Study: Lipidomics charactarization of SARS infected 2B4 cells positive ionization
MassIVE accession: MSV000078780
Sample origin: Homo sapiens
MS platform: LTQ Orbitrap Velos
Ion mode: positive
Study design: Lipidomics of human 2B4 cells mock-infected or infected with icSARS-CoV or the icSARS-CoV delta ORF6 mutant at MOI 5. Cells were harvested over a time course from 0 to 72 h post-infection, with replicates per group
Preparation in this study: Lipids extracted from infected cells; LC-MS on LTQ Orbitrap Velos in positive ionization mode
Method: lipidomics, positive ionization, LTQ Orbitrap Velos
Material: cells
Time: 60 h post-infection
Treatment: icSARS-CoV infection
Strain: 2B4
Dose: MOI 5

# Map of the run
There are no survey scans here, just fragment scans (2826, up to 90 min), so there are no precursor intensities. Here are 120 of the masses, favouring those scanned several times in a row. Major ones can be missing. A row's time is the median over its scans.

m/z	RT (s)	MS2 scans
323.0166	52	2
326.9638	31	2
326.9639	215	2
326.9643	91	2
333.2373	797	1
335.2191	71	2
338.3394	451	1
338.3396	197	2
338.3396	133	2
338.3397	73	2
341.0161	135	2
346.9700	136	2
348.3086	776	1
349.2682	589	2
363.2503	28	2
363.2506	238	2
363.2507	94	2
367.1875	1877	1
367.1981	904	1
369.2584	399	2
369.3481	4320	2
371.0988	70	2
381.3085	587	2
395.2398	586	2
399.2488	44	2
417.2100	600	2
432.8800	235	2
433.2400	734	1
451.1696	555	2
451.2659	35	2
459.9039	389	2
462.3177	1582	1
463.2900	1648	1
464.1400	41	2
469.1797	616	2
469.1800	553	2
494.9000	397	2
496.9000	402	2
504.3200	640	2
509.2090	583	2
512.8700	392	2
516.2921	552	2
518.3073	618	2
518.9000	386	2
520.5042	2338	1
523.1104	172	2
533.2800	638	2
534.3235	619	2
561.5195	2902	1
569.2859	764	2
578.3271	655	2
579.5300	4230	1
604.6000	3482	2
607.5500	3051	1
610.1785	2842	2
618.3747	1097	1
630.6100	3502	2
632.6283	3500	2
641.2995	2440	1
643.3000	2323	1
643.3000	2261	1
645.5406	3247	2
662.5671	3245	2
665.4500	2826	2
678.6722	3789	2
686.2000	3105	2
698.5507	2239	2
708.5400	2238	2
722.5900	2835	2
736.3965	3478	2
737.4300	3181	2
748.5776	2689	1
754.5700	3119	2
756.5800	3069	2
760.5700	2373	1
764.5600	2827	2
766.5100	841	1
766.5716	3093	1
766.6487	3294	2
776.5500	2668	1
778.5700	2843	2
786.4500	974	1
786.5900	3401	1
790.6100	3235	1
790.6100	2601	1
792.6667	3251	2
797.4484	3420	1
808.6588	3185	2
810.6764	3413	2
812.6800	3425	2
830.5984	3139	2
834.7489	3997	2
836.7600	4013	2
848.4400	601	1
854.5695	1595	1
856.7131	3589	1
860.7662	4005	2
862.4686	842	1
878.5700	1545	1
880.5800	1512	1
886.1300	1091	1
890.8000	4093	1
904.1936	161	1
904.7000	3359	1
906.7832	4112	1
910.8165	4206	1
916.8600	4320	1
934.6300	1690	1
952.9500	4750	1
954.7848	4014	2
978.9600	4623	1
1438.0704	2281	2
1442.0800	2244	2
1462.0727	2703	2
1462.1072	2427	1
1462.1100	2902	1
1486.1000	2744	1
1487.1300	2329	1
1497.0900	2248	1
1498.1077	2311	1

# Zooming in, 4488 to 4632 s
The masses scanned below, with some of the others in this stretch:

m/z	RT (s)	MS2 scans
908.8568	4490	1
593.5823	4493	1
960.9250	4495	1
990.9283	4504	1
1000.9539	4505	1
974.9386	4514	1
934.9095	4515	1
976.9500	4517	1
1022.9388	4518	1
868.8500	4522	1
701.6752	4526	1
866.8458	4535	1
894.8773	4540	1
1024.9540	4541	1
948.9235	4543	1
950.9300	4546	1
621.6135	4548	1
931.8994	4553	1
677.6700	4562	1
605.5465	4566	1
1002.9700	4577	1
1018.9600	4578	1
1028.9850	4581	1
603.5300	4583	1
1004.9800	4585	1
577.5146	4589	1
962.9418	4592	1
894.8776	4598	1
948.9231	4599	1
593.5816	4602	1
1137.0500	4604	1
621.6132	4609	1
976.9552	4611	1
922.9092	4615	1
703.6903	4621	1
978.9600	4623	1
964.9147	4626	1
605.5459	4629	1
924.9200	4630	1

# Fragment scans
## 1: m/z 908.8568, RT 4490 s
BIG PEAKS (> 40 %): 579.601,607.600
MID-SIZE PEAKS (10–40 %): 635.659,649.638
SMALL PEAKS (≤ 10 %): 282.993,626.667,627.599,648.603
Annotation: Composition C57H114NO6+; not identified further.
Annotated peaks:
  m/z 579.601 C39H79O2+
  m/z 607.600 C40H79O3+

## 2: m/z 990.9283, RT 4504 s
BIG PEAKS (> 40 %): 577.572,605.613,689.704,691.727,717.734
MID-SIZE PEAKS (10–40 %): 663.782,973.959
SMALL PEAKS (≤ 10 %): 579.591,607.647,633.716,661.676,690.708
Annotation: Tentative composition C63H124NO6+.
Annotated peaks:
  m/z 661.676 C45H89O2+
  m/z 691.727 C47H95O2+

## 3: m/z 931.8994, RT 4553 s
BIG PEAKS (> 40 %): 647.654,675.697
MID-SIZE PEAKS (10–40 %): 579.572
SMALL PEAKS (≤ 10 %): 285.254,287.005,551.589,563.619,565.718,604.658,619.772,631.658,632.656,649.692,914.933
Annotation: Tentative composition C61H119O5+.
Annotated peaks:
  m/z 579.572 C38H75O3+
  m/z 675.697 C46H91O2+

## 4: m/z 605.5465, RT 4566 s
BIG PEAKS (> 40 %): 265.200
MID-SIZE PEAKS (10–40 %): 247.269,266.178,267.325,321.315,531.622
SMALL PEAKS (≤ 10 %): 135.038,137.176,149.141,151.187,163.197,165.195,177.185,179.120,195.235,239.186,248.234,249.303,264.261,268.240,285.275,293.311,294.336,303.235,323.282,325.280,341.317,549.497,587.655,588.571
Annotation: Tentative composition C39H73O4+. A better scan would help confirm this.

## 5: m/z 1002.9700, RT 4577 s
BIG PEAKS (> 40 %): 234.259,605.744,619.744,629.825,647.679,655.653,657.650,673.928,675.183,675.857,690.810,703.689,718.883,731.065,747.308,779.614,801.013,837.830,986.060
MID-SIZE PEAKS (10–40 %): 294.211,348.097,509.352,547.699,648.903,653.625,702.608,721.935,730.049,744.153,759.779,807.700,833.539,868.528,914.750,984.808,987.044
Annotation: Tentative composition C65H128NO5+. A better scan would help confirm this.

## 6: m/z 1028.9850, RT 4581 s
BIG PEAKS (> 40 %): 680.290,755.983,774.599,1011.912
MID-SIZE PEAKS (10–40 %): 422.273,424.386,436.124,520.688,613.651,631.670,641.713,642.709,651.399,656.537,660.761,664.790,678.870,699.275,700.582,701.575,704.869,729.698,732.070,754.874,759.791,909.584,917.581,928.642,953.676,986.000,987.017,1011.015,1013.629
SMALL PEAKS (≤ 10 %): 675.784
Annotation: Tentative composition C67H130NO5+. A better scan would help confirm this.

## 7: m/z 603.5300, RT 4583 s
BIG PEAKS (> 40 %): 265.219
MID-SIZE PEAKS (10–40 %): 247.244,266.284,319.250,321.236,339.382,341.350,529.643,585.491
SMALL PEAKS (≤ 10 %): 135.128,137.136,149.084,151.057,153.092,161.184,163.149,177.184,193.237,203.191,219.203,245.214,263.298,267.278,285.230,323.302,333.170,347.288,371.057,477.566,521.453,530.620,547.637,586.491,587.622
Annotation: Composition C39H71O4+; not identified further. A better scan would help confirm this.

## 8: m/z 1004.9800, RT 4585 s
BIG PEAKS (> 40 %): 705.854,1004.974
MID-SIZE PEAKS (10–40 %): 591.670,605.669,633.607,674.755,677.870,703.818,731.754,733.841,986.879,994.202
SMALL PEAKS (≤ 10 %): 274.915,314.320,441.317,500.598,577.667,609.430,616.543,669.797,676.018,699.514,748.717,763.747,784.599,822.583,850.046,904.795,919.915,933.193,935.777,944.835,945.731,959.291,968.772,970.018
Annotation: Tentative composition C65H128NO5+. What was isolated is the M+2 isotope of that ion.

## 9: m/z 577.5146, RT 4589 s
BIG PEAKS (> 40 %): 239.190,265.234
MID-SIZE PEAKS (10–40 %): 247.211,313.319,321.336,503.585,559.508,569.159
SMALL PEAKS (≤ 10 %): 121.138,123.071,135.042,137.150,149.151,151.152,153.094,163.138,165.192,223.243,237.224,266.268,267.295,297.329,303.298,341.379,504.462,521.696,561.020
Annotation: Tentative composition C37H69O4+. A better scan would help confirm this.

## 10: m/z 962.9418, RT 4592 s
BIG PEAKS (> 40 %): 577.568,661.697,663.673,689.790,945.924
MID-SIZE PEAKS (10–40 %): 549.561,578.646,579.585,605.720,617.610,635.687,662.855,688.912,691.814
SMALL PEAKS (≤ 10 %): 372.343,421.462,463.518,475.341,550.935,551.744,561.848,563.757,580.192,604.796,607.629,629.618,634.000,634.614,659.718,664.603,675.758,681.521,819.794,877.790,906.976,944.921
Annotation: Tentative composition C62H124NO5+. A better scan would help confirm this.

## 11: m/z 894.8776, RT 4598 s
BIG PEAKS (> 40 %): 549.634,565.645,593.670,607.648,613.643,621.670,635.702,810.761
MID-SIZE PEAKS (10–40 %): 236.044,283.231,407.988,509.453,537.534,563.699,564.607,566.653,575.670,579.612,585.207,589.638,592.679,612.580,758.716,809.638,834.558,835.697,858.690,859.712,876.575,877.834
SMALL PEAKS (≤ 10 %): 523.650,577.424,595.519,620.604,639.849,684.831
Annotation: Tentative composition C57H116NO5+. A better scan would help confirm this.

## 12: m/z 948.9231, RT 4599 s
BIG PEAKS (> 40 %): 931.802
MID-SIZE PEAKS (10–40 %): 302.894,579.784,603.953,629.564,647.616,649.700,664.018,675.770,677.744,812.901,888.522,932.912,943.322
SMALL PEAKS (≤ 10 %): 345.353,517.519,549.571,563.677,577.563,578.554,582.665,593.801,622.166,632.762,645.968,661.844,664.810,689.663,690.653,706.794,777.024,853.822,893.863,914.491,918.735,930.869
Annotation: Tentative composition C61H122NO5+. A better scan would help confirm this. Some main peaks are unassigned, so the spectrum may be mixed.

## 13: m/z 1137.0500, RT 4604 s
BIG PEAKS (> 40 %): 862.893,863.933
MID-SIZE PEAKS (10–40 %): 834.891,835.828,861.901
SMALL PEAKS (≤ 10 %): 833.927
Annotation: Tentative composition C74H138NO6+.
Annotated peaks:
  m/z 834.891 C56H116NO2+
  m/z 835.828 C58H107O2+
  m/z 861.901 C58H117O3+
  m/z 862.893 C57H116NO3+
  m/z 863.933 C62H119+

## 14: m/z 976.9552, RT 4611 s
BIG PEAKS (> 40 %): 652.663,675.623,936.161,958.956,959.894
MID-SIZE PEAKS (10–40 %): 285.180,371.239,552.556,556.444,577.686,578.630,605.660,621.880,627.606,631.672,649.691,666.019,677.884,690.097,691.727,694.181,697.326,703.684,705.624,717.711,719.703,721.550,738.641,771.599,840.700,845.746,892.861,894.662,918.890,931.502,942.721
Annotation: Tentative composition C63H126NO5+. A better scan would help confirm this.

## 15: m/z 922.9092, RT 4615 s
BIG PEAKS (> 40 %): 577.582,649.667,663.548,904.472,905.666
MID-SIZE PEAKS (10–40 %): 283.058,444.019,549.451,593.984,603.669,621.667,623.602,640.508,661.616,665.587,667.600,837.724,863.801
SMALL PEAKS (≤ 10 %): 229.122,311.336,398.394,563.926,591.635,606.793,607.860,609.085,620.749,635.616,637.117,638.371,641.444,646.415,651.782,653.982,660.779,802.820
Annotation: Tentative composition C59H120NO5+. A better scan would help confirm this.

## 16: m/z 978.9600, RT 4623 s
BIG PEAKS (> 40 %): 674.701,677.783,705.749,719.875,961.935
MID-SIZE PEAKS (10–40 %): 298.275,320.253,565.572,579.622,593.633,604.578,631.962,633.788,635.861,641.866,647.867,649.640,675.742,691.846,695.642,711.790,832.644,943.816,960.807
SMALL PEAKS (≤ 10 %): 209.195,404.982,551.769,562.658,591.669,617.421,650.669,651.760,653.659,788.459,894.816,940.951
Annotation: Tentative composition C63H126NO5+. What was isolated is the M+2 isotope of that ion.

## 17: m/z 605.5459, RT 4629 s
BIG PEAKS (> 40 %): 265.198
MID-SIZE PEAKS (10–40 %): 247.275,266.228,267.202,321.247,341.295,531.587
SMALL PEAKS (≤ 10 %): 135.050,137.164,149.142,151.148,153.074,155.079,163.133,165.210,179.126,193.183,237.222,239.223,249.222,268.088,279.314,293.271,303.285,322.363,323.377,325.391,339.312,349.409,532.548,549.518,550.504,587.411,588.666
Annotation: Tentative composition C39H73O4+. A better scan would help confirm this.

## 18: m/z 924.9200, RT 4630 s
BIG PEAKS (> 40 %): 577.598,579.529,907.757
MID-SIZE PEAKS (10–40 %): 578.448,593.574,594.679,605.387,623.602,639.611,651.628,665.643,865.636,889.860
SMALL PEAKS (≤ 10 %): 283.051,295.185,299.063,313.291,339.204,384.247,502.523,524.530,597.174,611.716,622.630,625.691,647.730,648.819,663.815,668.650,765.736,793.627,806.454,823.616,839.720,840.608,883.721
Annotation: Tentative composition C59H120NO5+. What was isolated is the M+2 isotope of that ion.

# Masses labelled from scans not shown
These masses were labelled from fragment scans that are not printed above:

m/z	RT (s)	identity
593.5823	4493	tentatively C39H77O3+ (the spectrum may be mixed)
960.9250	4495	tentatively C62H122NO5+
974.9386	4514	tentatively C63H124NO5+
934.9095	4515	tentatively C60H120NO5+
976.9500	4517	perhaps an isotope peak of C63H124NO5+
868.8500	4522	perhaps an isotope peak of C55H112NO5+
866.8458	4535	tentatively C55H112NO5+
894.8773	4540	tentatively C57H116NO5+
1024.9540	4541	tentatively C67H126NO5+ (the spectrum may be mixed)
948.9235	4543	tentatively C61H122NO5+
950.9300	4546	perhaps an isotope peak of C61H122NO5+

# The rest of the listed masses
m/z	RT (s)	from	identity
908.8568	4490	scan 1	C57H114NO6+
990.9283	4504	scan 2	tentatively C63H124NO6+
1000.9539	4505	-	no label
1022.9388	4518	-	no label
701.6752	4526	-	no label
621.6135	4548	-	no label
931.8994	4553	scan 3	tentatively C61H119O5+
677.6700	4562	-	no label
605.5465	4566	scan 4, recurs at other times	tentatively C39H73O4+ (perhaps background, or a peak's tail)
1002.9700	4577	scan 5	tentatively C65H128NO5+
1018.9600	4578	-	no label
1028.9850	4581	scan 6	tentatively C67H130NO5+
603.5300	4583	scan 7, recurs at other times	probably C39H71O4+ (perhaps background, or a peak's tail)
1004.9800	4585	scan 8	perhaps an isotope peak of C65H128NO5+
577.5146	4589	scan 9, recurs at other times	tentatively C37H69O4+ (perhaps background, or a peak's tail)
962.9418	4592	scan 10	tentatively C62H124NO5+
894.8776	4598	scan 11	tentatively C57H116NO5+
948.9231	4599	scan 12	tentatively C61H122NO5+ (the spectrum may be mixed)
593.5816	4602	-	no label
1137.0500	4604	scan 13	tentatively C74H138NO6+
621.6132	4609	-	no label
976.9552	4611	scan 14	tentatively C63H126NO5+
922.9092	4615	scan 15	tentatively C59H120NO5+
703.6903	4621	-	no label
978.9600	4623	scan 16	perhaps an isotope peak of C63H126NO5+
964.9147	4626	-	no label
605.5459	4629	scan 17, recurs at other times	tentatively C39H73O4+ (perhaps background, or a peak's tail)
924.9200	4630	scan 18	perhaps an isotope peak of C59H120NO5+